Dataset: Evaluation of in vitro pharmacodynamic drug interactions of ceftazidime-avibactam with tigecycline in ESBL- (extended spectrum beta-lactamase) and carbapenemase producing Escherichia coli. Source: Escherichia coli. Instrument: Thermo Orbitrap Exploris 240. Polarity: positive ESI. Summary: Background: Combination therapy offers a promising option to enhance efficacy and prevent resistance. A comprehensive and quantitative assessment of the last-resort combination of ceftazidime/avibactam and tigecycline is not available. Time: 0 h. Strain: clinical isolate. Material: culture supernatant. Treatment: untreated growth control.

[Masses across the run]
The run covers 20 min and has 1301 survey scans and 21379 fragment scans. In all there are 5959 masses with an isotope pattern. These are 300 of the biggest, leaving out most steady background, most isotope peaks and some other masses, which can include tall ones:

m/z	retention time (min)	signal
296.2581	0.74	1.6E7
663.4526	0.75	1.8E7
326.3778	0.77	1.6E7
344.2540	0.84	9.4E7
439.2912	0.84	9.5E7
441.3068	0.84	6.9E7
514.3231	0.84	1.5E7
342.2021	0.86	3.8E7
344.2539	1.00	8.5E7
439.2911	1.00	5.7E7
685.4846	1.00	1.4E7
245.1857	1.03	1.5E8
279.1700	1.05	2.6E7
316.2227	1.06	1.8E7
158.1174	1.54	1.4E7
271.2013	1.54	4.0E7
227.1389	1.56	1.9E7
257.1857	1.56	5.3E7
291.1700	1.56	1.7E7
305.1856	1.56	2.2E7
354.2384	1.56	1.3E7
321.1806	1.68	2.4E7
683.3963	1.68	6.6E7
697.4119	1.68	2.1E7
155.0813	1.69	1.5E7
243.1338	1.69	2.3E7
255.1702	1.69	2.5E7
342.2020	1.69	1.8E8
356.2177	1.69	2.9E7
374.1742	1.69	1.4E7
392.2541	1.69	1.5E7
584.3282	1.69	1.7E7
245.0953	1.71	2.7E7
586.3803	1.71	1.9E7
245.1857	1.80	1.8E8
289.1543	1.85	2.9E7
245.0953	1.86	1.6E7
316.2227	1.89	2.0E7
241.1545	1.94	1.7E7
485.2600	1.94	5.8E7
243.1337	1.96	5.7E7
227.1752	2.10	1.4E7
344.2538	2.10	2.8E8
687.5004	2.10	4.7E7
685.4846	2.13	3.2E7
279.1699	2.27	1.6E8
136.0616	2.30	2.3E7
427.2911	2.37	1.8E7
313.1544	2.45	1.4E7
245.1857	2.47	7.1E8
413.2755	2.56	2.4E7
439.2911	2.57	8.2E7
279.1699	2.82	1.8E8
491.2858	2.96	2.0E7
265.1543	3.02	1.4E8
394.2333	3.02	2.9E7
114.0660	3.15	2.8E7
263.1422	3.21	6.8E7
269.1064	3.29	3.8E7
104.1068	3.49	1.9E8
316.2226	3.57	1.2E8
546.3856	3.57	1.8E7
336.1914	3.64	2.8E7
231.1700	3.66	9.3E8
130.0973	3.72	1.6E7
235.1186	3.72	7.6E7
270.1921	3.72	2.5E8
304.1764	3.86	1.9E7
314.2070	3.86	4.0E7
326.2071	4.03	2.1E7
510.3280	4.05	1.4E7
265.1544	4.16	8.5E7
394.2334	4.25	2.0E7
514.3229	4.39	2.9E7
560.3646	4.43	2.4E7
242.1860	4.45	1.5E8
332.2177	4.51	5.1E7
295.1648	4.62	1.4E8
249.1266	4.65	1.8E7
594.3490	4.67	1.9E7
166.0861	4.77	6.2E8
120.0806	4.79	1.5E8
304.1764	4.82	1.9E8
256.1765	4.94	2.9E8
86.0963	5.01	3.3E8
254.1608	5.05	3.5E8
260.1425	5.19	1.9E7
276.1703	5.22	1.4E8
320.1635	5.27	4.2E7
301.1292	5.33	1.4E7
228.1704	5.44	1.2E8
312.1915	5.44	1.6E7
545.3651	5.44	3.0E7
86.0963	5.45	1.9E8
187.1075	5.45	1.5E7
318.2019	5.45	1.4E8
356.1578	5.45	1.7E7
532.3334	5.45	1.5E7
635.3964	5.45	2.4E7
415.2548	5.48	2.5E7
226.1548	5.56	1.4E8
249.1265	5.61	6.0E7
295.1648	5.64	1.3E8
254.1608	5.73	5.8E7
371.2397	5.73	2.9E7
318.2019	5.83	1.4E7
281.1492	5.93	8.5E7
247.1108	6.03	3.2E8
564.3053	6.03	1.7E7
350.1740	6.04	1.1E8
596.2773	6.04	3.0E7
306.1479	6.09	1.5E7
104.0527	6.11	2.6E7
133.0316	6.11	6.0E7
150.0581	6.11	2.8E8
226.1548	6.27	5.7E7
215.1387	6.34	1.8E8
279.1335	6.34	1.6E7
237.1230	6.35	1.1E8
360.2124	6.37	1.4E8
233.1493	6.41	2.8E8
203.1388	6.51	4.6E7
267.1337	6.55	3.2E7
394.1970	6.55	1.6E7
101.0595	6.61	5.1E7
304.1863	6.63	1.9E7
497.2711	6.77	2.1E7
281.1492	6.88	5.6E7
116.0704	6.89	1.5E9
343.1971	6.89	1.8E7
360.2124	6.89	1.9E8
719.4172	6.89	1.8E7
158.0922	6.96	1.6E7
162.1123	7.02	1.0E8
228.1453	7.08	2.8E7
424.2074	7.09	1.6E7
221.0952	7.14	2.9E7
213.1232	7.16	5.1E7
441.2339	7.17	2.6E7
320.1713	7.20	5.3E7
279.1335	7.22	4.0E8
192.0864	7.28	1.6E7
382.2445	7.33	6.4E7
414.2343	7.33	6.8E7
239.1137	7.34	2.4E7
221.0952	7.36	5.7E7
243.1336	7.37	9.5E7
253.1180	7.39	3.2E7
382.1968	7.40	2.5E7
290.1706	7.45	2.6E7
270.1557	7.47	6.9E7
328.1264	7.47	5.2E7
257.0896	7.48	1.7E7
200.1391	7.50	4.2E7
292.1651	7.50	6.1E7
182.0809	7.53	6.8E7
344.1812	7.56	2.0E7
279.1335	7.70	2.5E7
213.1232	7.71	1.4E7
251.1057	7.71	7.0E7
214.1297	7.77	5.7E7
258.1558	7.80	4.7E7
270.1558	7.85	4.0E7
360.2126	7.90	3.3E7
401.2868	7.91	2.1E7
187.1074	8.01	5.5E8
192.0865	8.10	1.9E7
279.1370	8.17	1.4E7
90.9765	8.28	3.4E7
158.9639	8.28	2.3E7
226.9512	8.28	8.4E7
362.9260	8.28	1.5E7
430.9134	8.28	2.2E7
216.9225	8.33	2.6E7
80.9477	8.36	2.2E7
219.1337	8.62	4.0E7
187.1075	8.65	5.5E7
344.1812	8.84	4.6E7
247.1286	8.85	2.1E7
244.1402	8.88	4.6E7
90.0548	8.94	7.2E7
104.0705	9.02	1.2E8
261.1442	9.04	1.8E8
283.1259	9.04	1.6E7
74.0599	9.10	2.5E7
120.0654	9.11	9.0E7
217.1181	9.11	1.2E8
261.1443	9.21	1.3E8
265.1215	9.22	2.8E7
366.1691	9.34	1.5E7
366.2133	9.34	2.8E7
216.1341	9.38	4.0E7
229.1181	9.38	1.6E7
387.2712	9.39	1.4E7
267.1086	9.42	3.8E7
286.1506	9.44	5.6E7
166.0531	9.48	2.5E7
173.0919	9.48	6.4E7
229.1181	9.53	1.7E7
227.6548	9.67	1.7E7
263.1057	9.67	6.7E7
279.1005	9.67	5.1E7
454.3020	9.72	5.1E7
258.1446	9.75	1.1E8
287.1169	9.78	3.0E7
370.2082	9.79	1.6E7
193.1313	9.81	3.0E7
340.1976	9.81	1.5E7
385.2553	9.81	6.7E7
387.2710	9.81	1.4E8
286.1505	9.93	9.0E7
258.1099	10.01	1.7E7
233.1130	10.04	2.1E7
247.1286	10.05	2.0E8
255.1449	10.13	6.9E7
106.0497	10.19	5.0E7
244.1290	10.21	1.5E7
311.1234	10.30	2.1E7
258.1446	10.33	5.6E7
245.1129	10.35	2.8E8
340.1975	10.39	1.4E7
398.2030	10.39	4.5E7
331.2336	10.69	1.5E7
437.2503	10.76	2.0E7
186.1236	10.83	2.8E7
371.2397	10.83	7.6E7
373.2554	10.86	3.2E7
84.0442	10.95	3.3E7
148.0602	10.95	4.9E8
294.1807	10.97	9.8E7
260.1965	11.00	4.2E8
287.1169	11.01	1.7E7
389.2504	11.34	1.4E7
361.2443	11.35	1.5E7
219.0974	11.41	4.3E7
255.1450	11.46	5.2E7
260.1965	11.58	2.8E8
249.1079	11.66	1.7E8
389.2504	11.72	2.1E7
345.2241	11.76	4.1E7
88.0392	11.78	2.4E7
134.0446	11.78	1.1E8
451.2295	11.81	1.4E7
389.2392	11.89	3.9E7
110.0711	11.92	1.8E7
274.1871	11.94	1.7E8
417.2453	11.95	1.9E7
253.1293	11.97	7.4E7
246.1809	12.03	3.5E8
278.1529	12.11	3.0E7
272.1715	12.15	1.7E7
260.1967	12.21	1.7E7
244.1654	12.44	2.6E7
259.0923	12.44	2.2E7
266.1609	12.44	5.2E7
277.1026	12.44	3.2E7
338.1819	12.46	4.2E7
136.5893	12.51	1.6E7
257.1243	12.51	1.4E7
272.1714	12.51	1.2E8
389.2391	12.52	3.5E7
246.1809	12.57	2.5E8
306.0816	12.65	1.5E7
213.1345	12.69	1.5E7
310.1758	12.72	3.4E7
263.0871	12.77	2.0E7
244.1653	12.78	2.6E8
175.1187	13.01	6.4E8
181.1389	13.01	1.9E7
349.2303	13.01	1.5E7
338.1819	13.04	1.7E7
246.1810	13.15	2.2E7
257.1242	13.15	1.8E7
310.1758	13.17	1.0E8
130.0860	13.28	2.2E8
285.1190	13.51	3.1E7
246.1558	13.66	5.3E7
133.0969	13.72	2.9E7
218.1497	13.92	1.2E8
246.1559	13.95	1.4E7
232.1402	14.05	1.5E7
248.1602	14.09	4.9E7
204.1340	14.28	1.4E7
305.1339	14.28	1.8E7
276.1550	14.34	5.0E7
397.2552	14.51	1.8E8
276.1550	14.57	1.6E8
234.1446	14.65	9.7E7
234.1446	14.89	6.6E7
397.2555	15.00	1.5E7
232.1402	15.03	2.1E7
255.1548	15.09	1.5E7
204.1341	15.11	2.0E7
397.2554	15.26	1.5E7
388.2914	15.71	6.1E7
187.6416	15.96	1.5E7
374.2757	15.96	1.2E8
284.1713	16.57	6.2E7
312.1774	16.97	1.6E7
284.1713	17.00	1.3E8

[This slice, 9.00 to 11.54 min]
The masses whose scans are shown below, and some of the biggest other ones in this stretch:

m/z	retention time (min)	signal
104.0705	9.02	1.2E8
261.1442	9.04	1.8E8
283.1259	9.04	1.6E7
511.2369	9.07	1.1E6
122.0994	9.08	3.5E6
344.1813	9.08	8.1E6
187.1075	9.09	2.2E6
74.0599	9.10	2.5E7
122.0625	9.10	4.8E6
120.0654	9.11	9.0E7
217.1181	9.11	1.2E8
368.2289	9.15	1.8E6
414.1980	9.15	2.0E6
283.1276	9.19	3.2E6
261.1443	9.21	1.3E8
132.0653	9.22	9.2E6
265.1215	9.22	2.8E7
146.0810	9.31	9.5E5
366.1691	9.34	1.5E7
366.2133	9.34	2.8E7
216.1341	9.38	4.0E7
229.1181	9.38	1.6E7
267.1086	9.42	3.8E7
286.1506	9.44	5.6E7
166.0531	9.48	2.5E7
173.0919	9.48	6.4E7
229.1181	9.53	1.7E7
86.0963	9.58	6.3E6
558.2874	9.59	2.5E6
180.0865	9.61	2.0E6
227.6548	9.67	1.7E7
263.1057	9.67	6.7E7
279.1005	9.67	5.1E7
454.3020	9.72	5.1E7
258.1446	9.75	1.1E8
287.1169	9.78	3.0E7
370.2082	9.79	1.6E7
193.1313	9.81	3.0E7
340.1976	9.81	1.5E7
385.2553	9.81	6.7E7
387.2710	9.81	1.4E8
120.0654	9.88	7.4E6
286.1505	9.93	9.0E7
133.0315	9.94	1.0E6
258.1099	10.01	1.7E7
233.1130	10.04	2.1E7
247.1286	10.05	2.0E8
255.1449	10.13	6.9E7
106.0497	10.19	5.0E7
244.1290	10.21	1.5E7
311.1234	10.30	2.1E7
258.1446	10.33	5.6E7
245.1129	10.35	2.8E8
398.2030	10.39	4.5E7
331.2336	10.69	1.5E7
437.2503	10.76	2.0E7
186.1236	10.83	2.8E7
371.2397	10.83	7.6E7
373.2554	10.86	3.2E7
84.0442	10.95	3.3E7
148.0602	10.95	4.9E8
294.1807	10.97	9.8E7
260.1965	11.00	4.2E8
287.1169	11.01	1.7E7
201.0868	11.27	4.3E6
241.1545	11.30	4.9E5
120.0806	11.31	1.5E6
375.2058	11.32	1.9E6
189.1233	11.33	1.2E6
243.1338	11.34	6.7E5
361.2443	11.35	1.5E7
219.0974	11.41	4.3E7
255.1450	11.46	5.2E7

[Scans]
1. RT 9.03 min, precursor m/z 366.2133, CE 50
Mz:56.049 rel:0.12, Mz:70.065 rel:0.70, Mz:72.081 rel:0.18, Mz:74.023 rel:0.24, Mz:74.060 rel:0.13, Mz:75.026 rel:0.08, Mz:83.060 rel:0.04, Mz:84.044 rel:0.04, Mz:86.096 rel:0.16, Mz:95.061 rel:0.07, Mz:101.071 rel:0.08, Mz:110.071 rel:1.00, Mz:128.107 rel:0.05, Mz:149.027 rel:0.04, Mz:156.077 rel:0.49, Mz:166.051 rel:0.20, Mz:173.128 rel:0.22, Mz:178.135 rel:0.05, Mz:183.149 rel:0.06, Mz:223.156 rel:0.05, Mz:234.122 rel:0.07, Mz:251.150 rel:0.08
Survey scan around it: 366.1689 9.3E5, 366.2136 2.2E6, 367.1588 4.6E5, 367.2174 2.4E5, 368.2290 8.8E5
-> Tentatively CCC(C)C(NC(=O)C1CCCN1)C(=O)NC(Cc1cnc[nH]1)C(=O)O or a related isomer (C17H27N5O4, [M+H]+). (p = 0.51).
Annotated peaks:
- 251.150: C12H19N4O2+ loss of C5H9NO2
- 223.156: C11H19N4O+ loss of C6H9NO3
- 183.149: C10H19N2O+ loss of C7H9N3O3
- 178.135: C10H16N3+ loss of C7H12N2O4
- 173.128: C8H17N2O2+ loss of C9H11N3O2
- 166.051: C11H6N2+•
- 156.077: C6H10N3O2+
- 128.107: C7H14NO+
- 110.071: C5H8N3+
- 101.071: C4H9N2O+
- 95.061: C5H7N2+
- 86.096: C5H12N+
- 84.044: C4H6NO+
- 83.060: C4H7N2+
- 74.060: C3H8NO+
- 74.023: C2H4NO2+
- 72.081: C4H10N+
- 70.065: C4H8N+
- 56.049: C3H6N+
Candidates for C17H27N5O4 [M+H]+, with the chance of each:
- 18% CCC(C)C(NC(=O)C1CCCN1)C(=O)NC(Cc1cnc[nH]1)C(=O)O
- 8% CC(C)CC(NC(=O)C1CCCN1)C(=O)NC(Cc1cnc[nH]1)C(=O)O
- 74% not listed

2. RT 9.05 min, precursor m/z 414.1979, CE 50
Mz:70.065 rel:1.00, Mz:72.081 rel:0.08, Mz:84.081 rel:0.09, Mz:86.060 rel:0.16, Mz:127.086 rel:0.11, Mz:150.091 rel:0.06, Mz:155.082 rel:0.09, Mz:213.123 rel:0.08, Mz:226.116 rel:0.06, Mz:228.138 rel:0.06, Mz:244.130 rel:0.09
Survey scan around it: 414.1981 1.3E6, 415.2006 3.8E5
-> C17H28N5O7+; most likely C17H27N5O7 as [M+H]+. No structure assigned. A better scan would help confirm this. (p = 0.93).
Annotated peaks:
- 228.138: C15H18NO+ loss of C2H10N4O6
- 213.123: C10H17N2O3+
- 155.082: C7H11N2O2+
- 150.091: C9H12NO+
- 127.086: C6H11N2O+
- 86.060: C4H8NO+
- 84.081: C5H10N+
- 72.081: C4H10N+
- 70.065: C4H8N+

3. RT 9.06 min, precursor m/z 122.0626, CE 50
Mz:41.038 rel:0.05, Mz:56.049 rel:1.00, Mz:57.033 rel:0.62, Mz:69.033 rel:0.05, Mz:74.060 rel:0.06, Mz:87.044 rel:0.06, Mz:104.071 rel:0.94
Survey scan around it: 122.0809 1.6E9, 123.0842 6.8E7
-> By mass alone: 74.060 C3H8NO+. No formula scored well. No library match. The spectrum may be mixed.

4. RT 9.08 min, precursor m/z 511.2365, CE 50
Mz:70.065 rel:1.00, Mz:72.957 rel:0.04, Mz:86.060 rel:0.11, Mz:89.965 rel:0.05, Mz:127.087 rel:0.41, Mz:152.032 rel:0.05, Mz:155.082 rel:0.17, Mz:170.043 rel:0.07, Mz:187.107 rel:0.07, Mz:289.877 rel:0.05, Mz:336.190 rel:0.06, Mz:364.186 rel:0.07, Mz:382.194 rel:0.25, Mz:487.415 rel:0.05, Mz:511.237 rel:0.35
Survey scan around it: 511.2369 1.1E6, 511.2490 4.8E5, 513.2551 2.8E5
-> C21H36N4NaO9+; most likely C21H36N4O9 as [M+Na]+. No structure assigned. (p = 0.77).
Annotated peaks:
- 511.237: precursor
- 382.194: C16H29N3NaO6+ loss of C5H7NO3
- 364.186: C18H26N3O5+
- 336.190: C15H27N3NaO4+ loss of C6H9NO5
- 187.107: C8H15N2O3+
- 155.082: C7H11N2O2+
- 152.032: C5H7NNaO3+
- 127.087: C6H11N2O+
- 86.060: C4H8NO+
- 70.065: C4H8N+

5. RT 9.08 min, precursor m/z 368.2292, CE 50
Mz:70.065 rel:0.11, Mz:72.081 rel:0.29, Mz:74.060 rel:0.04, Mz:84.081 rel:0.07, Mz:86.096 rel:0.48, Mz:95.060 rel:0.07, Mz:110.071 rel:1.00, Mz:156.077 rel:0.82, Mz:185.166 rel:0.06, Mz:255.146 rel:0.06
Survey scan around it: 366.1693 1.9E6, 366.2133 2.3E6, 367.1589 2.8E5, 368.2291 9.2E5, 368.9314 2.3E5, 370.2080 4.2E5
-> C17H30N5O4+; most likely C17H29N5O4 as [M+H]+. No structure assigned. (p = 1.00). Class: Polypeptides.
Annotated peaks:
- 185.166: C10H21N2O+ loss of C7H9N3O3
- 156.077: C6H10N3O2+
- 110.071: C5H8N3+
- 95.060: C5H7N2+
- 86.096: C5H12N+
- 84.081: C5H10N+
- 74.060: C3H8NO+
- 72.081: C4H10N+
- 70.065: C4H8N+

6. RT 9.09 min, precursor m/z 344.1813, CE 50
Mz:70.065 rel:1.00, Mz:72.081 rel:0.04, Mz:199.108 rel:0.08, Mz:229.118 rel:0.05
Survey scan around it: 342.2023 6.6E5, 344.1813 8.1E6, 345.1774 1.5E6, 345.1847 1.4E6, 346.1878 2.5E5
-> Tentatively Pro-Glu-Val, CC(C)C(NC(=O)C(CCC(=O)O)NC(=O)C1CCCN1)C(=O)O or a related isomer (C15H25N3O6, [M+H]+). (p = 0.53).
Annotated peaks:
- 229.118: C10H17N2O4+ loss of C5H9NO2
- 199.108: C9H15N2O3+ loss of C6H11NO3
- 72.081: C4H10N+
- 70.065: C4H8N+
Candidates for C15H25N3O6 [M+H]+, with the chance of each:
- 45% Pro-Glu-Val, CC(C)C(NC(=O)C(CCC(=O)O)NC(=O)C1CCCN1)C(=O)O
- 55% not listed

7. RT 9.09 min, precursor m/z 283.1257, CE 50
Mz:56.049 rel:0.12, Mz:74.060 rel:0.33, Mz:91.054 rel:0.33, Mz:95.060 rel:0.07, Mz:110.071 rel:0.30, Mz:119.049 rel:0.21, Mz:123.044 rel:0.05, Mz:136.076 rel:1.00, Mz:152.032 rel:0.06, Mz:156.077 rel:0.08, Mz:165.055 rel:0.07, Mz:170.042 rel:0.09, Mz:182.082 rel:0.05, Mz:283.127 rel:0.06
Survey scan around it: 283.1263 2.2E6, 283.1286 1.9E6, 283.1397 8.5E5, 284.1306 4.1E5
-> C11H20N2NaO5+; most likely C11H20N2O5 as [M+Na]+. No structure assigned. A better scan would help confirm this. (p = 0.92) The spectrum may be mixed.
Annotated peaks:
- 283.127: precursor
- 182.082: C9H12NO3+
- 170.042: C5H9NNaO4+ loss of C6H11NO
- 165.055: C9H9O3+
- 152.032: C5H7NNaO3+ loss of C6H13NO2
- 136.076: C8H10NO+
- 123.044: C7H7O2+
- 119.049: C8H7O+
- 95.060: C5H7N2+ loss of C6H13NaO5
- 91.054: C7H7+
- 74.060: C3H8NO+
- 56.049: C3H6N+

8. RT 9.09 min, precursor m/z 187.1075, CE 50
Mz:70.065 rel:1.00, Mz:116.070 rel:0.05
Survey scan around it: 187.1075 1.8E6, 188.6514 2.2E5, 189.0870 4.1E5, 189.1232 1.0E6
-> Tentatively Alanyl-proline, CC(N)C(=O)N1CCCC1C(=O)O or a related isomer (C8H14N2O3, [M+H]+). (p = 0.62). Class: Carboxylic acids and derivatives.
Annotated peaks:
- 116.070: C5H10NO2+ loss of C3H5NO
- 70.065: C4H8N+ loss of C4H7NO3

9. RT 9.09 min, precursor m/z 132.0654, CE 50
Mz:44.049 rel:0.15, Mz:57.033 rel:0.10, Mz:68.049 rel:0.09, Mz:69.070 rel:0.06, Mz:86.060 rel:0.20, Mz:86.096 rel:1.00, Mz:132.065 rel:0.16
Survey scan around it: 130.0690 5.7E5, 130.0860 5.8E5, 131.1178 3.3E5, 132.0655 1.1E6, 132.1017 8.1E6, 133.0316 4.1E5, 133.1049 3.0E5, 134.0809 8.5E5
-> The ion is C5H10NO3+. Much of the strong signal is not assigned to this ion. The spectrum may be mixed.

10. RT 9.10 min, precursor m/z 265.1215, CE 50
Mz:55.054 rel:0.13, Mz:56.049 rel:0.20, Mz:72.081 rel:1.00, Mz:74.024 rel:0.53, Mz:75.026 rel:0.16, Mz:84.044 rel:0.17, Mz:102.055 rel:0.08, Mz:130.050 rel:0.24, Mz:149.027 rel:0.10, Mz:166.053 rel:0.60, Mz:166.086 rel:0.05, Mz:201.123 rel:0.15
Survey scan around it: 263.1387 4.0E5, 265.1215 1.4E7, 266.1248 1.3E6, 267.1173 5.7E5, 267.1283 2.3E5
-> Tentatively CC(C)C(N)C(=O)NC(CC[S+](C)[O-])C(=O)O or a related isomer (C10H20N2O4S, [M+H]+). (p = 0.65). Class: Carboxylic acids and derivatives.
Annotated peaks:
- 201.123: C9H17N2O3+ loss of CH4OS
- 166.086: C9H12NO2+
- 166.053: C5H12NO3S+ loss of C5H9NO
- 149.027: C5H9O3S+ loss of C5H12N2O
- 130.050: C5H8NO3+ loss of C5H13NOS
- 102.055: C4H8NO2+ loss of C6H13NO2S
- 84.044: C4H6NO+ loss of C6H15NO3S
- 74.024: C2H4NO2+ loss of C8H17NO2S
- 72.081: C4H10N+ loss of C6H11NO4S
- 56.049: C3H6N+
- 55.054: C4H7+

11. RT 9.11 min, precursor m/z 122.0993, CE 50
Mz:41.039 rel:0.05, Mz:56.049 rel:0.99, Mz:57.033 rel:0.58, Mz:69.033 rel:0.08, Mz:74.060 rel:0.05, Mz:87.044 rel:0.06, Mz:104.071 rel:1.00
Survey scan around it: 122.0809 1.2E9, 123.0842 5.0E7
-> No formula scored well. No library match. The spectrum may be mixed.

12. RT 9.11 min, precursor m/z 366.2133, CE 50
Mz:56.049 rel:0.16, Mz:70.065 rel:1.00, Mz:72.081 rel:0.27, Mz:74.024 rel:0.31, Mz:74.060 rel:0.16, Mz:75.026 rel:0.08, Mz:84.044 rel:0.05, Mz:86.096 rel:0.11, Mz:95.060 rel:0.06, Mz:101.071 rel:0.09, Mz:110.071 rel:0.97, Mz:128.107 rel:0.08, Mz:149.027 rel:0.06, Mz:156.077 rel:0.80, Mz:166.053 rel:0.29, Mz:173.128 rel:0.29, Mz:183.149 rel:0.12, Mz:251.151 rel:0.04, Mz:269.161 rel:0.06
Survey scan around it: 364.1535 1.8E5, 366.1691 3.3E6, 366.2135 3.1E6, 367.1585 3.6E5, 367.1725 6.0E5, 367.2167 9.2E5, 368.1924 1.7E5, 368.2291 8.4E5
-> Tentatively CCC(C)C(NC(=O)C1CCCN1)C(=O)NC(Cc1cnc[nH]1)C(=O)O or a related isomer (C17H27N5O4, [M+H]+). (p = 0.51) The spectrum may be mixed.
Annotated peaks:
- 269.161: C12H21N4O3+ loss of C5H7NO
- 183.149: C10H19N2O+ loss of C7H9N3O3
- 173.128: C8H17N2O2+ loss of C9H11N3O2
- 166.053: C11H6N2+•
- 156.077: C6H10N3O2+
- 128.107: C7H14NO+
- 110.071: C5H8N3+
- 101.071: C4H9N2O+
- 95.060: C5H7N2+
- 86.096: C5H12N+
- 84.044: C4H6NO+
- 74.060: C3H8NO+
- 74.024: C2H4NO2+
- 72.081: C4H10N+
- 70.065: C4H8N+
- 56.049: C3H6N+
Candidates for C17H27N5O4 [M+H]+, with the chance of each:
- 18% CCC(C)C(NC(=O)C1CCCN1)C(=O)NC(Cc1cnc[nH]1)C(=O)O
- 8% CC(C)CC(NC(=O)C1CCCN1)C(=O)NC(Cc1cnc[nH]1)C(=O)O
- 74% not listed

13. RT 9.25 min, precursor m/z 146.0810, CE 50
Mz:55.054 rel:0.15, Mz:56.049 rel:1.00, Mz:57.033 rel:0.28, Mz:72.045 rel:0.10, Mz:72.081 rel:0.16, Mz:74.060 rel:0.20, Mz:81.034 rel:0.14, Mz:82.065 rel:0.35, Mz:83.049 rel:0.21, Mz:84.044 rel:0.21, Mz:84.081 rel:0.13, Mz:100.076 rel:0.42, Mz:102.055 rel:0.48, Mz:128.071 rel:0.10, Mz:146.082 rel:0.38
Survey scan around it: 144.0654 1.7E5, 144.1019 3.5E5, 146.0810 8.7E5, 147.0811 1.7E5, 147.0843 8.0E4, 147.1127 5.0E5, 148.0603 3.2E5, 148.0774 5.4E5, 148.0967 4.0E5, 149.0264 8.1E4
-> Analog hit: threonine | CC(O)C(N)C(=O)O | [M+H]+ | delta +26.0157 | +C2H2. (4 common, 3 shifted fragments) That gives C6H11NO3 ([M+H]+). Treat the relationship as a lead only.
Annotated peaks:
- 146.082: precursor
- 128.071: C6H10NO2+ loss of H2O
- 102.055: C4H8NO2+ loss of C2H4O
- 100.076: C5H10NO+ loss of CH2O2
- 84.081: C5H10N+ loss of CH2O3
- 84.044: C4H6NO+ loss of C2H6O2
- 83.049: C5H7O+ loss of CH5NO2
- 82.065: C5H8N+ loss of CH2O2 + H2O
- 74.060: C3H8NO+ loss of C3H4O2
- 72.045: C3H6NO+ loss of C3H6O2
- 57.033: C3H5O+ loss of C3H7NO2
- 56.049: C3H6N+ loss of C3H6O3

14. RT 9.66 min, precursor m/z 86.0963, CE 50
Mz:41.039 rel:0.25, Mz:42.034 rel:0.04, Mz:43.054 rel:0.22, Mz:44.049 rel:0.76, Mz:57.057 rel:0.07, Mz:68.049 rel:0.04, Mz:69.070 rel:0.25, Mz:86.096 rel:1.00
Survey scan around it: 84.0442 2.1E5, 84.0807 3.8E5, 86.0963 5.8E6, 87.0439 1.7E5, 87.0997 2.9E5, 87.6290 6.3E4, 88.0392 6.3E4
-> The ion is C5H12N+. Possibly formed in the source. (p = 1.00).
Annotated peaks:
- 86.096: precursor
- 69.070: C5H9+ loss of NH3
- 44.049: C2H6N+ loss of C3H6
- 43.054: C3H7+ loss of C2H5N
- 42.034: C2H4N+ loss of C3H8
- 41.039: C3H5+ loss of C2H7N

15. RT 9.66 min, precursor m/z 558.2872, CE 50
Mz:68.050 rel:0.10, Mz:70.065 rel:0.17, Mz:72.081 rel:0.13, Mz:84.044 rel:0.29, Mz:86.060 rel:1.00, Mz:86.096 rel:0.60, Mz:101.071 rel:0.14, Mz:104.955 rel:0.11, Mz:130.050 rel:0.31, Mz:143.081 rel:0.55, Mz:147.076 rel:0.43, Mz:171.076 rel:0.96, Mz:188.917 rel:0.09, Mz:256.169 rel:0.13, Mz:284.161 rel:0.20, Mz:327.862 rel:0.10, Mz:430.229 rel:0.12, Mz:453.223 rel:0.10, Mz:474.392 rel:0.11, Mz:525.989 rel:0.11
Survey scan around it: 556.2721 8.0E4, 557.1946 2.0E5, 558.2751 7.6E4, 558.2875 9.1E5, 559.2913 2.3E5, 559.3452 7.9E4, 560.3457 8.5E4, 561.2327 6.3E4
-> C23H40N7O9+; most likely C23H39N7O9 as [M+H]+. No structure assigned. (p = 0.98).
Annotated peaks:
- 430.229: C18H32N5O7+ loss of C5H8N2O2
- 256.169: C17H22NO+
- 171.076: C7H11N2O3+
- 147.076: C5H11N2O3+
- 143.081: C6H11N2O2+
- 130.050: C5H8NO3+
- 101.071: C4H9N2O+
- 86.096: C5H12N+
- 86.060: C4H8NO+
- 84.044: C4H6NO+
- 72.081: C4H10N+
- 70.065: C4H8N+
- 68.050: C4H6N+

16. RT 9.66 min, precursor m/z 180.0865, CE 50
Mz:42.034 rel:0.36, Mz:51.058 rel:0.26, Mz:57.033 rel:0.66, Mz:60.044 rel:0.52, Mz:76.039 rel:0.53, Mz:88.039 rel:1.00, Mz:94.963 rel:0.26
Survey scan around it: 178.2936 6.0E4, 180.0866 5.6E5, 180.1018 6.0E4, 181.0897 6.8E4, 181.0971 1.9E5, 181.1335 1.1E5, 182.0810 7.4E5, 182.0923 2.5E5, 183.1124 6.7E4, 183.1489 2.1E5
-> The ion is C6H14NO5+. (p = 1.00).
Annotated peaks:
- 88.039: C3H6NO2+ loss of C3H8O3
- 76.039: C2H6NO2+ loss of C4H8O3
- 60.044: C2H6NO+ loss of C4H8O4
- 57.033: C3H5O+ loss of C3H9NO4
- 42.034: C2H4N+ loss of C4H10O5

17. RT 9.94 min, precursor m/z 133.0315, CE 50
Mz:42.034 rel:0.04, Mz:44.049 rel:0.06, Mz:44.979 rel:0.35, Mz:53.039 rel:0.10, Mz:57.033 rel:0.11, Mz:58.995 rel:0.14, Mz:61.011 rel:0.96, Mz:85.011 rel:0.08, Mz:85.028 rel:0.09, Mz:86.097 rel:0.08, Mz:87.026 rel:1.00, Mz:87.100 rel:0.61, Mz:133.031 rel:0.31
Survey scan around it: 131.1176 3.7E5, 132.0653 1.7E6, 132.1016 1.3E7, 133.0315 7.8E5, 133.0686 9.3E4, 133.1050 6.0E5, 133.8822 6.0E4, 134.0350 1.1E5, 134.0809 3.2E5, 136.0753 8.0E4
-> C5H9O2S+; most likely C5H8O2S as [M+H]+. No structure assigned. (p = 0.73).
Annotated peaks:
- 133.031: precursor
- 87.026: C4H7S+ loss of CH2O2
- 85.028: C4H5O2+ loss of CH4S
- 85.011: C4H5S+ loss of CH4O2
- 61.011: C2H5S+ loss of C3H4O2
- 58.995: C2H3S+ loss of C3H6O2
- 57.033: C3H5O+ loss of C2H4OS
- 53.039: C4H5+ loss of CH4O2S
- 44.979: CHS+ loss of C4H8O2
Candidates for C5H8O2S [M+H]+, with the chance of each:
- 19% 3-methylsulfanyloxolan-2-one, CSC1CCOC1=O
- 81% not listed

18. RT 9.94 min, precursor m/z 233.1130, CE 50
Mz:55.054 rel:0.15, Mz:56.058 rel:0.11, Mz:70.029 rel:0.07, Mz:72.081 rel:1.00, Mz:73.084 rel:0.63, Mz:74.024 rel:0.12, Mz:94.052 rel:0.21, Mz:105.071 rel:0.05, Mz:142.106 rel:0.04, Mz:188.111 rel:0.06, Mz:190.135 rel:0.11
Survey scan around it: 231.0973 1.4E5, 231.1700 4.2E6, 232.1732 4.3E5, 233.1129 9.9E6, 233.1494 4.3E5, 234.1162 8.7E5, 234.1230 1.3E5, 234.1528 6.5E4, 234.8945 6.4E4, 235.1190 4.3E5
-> Tentative composition C9H17N2O5+. (p = 0.51).
Annotated peaks:
- 105.071: C8H9+
- 94.052: C5H6N2+•
- 74.024: C2H4NO2+ loss of C7H13NO3
- 72.081: C4H10N+ loss of C5H7NO5
- 70.029: C3H4NO+ loss of C6H13NO4
- 55.054: C4H7+ loss of C5H10N2O5

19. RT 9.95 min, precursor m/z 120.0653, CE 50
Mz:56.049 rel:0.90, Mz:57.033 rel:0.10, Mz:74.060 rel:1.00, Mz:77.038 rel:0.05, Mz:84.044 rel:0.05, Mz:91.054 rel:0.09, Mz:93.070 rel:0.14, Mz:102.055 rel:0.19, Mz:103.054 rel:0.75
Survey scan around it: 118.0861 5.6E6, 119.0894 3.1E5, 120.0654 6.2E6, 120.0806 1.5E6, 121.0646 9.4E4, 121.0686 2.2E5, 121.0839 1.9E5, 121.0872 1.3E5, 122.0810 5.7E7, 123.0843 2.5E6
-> Tentatively threonine, CC(O)C(N)C(=O)O (C4H9NO3, [M+H]+). (p = 0.59). Class: Carboxylic acids and derivatives.
Annotated peaks:
- 102.055: C4H8NO2+ loss of H2O
- 84.044: C4H6NO+ loss of 2 H2O
- 74.060: C3H8NO+ loss of CH2O2
- 57.033: C3H5O+ loss of CH5NO2
- 56.049: C3H6N+ loss of CH2O2 + H2O
Candidates for C4H9NO3 [M+H]+, with the chance of each:
- 59% threonine, CC(O)C(N)C(=O)O
- 7% O=C(O)CNCCO
- 34% not listed

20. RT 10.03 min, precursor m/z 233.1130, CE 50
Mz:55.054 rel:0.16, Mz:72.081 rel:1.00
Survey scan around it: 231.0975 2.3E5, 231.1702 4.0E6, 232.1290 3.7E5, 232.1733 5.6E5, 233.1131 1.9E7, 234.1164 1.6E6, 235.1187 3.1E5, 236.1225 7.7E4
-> C9H17N2O5+; most likely C9H16N2O5 as [M+H]+. No structure assigned. (p = 1.00).
Annotated peaks:
- 72.081: C4H10N+ loss of C5H7NO5
- 55.054: C4H7+ loss of C5H10N2O5
Candidates for C9H16N2O5 [M+H]+, with the chance of each:
- 46% H-val-asp-oh, CC(C)C(N)C(=O)NC(CC(=O)O)C(=O)O
- 54% not listed

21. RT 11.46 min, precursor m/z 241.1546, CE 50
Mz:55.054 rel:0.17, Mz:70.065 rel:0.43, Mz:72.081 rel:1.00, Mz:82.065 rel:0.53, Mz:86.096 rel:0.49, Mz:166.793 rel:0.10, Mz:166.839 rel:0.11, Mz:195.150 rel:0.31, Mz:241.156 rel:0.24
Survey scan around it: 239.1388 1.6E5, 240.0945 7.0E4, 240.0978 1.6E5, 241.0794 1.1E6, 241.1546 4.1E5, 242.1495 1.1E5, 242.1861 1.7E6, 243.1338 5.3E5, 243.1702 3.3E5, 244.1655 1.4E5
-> The ion is C12H21N2O3+. (p = 1.00).
Annotated peaks:
- 241.156: precursor
- 195.150: C11H19N2O+ loss of CH2O2
- 86.096: C5H12N+ loss of C7H9NO3
- 82.065: C5H8N+ loss of C7H13NO3
- 72.081: C4H10N+ loss of C8H11NO3
- 70.065: C4H8N+ loss of C8H13NO3
- 55.054: C4H7+ loss of C8H14N2O3

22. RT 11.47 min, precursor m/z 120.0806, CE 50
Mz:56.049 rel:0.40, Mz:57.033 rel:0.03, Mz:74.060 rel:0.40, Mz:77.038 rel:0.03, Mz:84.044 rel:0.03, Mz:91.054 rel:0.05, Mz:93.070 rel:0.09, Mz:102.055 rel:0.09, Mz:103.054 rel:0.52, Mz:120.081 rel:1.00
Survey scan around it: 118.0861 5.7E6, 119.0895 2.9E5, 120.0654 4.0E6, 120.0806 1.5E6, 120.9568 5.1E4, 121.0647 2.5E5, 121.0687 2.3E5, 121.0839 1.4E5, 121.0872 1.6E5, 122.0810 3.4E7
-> The ion is C8H10N+. Possibly formed in the source. (p = 1.00).
Annotated peaks:
- 120.081: precursor
- 103.054: C8H7+ loss of NH3
- 93.070: C7H9+ loss of HCN
- 91.054: C7H7+ loss of CH3N
- 77.038: C6H5+ loss of C2H5N
- 56.049: C3H6N+ loss of C5H4

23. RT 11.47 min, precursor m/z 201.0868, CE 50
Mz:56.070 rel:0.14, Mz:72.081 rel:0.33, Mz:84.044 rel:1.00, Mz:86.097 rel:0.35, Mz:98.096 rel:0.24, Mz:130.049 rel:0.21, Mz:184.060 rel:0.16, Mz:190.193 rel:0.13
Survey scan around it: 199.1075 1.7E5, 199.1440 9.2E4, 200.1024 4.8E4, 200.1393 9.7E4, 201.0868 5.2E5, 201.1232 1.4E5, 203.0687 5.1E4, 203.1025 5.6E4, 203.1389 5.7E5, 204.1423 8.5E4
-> The ion is C8H13N2O4+. (p = 1.00).
Annotated peaks:
- 184.060: C8H10NO4+ loss of NH3
- 130.049: C5H8NO3+ loss of C3H5NO
- 98.096: C6H12N+ loss of C2HNO4
- 86.097: C5H12N+ loss of C3HNO4
- 84.044: C4H6NO+ loss of C4H7NO3
- 72.081: C4H10N+ loss of C4H3NO4
Candidates, with the chance of each:
- 24% Alanine glutamate, CC(N)C(=O)NC(CCC(=O)O)C(=O)O as [M+H-H2O]+
- 7% r-glutamyl alanine, CC(NC(=O)C(N)CCC(=O)O)C(=O)O as [M+H-H2O]+
- 4% 2-amino-5-oxo-5-(prop-2-enoylamino)pentanoic acid, C=CC(=O)NC(=O)CCC(N)C(=O)O as [M+H]+
- 65% not listed

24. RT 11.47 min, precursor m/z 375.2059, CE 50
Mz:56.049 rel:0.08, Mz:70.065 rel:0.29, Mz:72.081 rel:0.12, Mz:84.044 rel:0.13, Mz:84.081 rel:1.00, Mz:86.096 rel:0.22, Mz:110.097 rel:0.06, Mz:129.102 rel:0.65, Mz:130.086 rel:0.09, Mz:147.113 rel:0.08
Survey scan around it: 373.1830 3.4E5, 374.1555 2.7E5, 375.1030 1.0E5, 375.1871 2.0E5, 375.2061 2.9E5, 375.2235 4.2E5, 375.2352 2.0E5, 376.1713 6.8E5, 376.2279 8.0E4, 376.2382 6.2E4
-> C16H31N4O4S+; most likely C16H30N4O4S as [M+H]+. No structure assigned. (p = 0.98).
Annotated peaks:
- 147.113: C6H15N2O2+
- 130.086: C6H12NO2+
- 129.102: C6H13N2O+
- 110.097: C7H12N+
- 86.096: C5H12N+
- 84.081: C5H10N+
- 84.044: C4H6NO+
- 72.081: C4H10N+
- 70.065: C4H8N+
- 56.049: C3H6N+
Candidates for C16H30N4O4S [M+H]+, with the chance of each:
- 43% Met-Lys-Pro, CSCCC(N)C(=O)NC(CCCCN)C(=O)N1CCCC1C(=O)O
- 57% not listed

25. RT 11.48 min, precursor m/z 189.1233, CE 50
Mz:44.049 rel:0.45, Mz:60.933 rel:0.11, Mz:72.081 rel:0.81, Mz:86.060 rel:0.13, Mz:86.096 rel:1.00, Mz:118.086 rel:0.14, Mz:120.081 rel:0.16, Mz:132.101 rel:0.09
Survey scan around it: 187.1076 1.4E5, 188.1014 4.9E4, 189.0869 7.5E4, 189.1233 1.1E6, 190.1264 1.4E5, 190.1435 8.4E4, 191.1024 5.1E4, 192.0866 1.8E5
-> The ion is C8H17N2O3+. Possibly formed in the source. (p = 1.00).
Annotated peaks:
- 132.101: C6H14NO2+ loss of C2H3NO
- 118.086: C5H12NO2+ loss of C3H5NO
- 86.096: C5H12N+ loss of C3H5NO3
- 86.060: C4H8NO+ loss of C4H9NO2
- 72.081: C4H10N+ loss of C4H7NO3
- 44.049: C2H6N+ loss of C6H11NO3

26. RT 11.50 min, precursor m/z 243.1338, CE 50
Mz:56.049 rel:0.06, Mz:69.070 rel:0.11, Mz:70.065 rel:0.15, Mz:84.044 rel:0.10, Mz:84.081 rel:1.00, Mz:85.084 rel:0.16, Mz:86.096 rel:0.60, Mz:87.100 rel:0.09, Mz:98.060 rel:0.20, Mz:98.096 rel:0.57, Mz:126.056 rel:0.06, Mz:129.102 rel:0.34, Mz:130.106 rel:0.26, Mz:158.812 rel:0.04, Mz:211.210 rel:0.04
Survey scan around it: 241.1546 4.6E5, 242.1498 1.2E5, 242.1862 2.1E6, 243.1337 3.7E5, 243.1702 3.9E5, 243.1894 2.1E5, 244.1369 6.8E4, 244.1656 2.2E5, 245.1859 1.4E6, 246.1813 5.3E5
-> The ion is C11H19N2O4+. (p = 0.98).
Annotated peaks:
- 129.102: C6H13N2O+ loss of C5H6O3
- 126.056: C6H8NO2+ loss of C5H11NO2
- 98.096: C6H12N+ loss of C5H7NO4
- 98.060: C5H8NO+ loss of C6H11NO3
- 86.096: C5H12N+ loss of C6H7NO4
- 84.081: C5H10N+ loss of C6H9NO4
- 84.044: C4H6NO+ loss of C7H13NO3
- 70.065: C4H8N+ loss of C7H11NO4
- 69.070: C5H9+ loss of C6H10N2O4
- 56.049: C3H6N+ loss of C8H13NO4

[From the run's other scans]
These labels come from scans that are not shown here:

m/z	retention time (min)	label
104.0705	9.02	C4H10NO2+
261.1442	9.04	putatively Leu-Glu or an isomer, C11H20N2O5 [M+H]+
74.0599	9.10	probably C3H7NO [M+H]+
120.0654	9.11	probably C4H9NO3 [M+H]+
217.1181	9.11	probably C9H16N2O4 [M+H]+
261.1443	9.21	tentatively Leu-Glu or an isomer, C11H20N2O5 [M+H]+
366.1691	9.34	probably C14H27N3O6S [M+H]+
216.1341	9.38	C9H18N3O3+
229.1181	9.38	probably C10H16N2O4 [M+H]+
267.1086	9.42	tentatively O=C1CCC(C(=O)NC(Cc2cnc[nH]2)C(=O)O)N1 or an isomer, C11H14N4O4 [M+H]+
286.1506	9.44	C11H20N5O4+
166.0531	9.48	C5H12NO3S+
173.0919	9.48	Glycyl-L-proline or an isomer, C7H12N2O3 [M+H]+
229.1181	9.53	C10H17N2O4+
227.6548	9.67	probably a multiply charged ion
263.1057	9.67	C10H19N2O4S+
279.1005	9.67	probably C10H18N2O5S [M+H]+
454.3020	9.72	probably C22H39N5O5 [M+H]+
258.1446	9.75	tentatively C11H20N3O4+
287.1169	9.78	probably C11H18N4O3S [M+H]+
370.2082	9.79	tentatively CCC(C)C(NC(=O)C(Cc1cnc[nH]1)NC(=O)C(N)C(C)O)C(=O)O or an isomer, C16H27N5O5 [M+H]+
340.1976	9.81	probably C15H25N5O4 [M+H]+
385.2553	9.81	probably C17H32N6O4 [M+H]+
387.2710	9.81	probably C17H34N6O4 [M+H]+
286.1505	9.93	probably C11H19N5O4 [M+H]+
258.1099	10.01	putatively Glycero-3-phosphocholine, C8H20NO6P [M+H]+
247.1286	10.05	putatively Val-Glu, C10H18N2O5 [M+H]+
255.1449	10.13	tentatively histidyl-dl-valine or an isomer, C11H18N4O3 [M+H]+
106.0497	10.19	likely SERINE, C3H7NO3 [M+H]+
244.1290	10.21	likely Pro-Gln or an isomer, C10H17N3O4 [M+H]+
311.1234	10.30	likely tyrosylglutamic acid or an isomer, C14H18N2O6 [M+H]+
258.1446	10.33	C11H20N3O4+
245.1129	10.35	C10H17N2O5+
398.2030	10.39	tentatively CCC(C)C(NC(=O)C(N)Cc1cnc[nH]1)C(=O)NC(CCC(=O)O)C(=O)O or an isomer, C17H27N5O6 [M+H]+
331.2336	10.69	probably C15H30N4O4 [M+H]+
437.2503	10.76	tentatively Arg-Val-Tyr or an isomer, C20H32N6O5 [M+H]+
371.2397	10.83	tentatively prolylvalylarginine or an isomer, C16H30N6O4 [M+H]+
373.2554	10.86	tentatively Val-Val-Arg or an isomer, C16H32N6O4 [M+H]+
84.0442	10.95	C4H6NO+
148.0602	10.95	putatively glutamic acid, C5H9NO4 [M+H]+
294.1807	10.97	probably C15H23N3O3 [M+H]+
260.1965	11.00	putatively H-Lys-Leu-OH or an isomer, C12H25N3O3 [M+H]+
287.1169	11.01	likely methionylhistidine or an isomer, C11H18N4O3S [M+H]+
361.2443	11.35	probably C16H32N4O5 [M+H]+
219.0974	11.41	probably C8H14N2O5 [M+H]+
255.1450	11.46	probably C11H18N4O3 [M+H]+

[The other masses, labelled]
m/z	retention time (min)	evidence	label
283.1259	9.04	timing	probably [M+Na]+ of the molecule that gives 261.1442 (putatively Leu-Glu or an isomer)
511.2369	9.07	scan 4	probably C21H36N4O9 [M+Na]+
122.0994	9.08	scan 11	unlabelled
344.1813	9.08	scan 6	tentatively Pro-Glu-Val or an isomer, C15H25N3O6 [M+H]+
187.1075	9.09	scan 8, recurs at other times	tentatively Alanyl-proline or an isomer, C8H14N2O3 [M+H]+ (perhaps background, or a peak's tail)
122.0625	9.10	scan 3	unlabelled
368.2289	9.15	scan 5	probably C17H29N5O4 [M+H]+
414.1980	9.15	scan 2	probably C17H27N5O7 [M+H]+
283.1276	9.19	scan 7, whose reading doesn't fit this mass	unlabelled
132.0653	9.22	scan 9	probably C5H10NO3+ (the spectrum may be mixed)
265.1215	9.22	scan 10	tentatively CC(C)C(N)C(=O)NC(CC[S+](C)[O-])C(=O)O or an isomer, C10H20N2O4S [M+H]+
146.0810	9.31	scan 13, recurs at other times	probably C6H11NO3 [M+H]+ (perhaps background, or a peak's tail)
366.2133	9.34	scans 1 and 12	tentatively CCC(C)C(NC(=O)C1CCCN1)C(=O)NC(Cc1cnc[nH]1)C(=O)O or an isomer, C17H27N5O4 [M+H]+
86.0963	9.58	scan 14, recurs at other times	C5H12N+ (perhaps background, or a peak's tail)
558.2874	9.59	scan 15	probably C23H39N7O9 [M+H]+
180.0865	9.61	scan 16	C6H14NO5+
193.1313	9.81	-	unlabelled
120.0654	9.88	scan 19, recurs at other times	tentatively threonine, C4H9NO3 [M+H]+ (perhaps background, or a peak's tail)
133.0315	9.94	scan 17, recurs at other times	probably C5H8O2S [M+H]+ (perhaps background, or a peak's tail)
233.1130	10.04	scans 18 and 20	probably C9H16N2O5 [M+H]+
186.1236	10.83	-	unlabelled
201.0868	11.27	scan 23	C8H13N2O4+
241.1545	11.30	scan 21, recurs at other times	C12H21N2O3+ (perhaps background, or a peak's tail)
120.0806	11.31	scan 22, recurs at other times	C8H10N+ (perhaps background, or a peak's tail)
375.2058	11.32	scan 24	probably C16H30N4O4S [M+H]+
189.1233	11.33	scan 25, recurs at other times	C8H17N2O3+ (perhaps background, or a peak's tail)
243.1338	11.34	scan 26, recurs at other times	C11H19N2O4+ (perhaps background, or a peak's tail)

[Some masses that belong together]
- At 9.04 min, 2 masses probably come from one molecule, putatively Leu-Glu or an isomer (C11H20N2O5): 261.1442 [M+H]+ and 283.1259 [M+Na]+.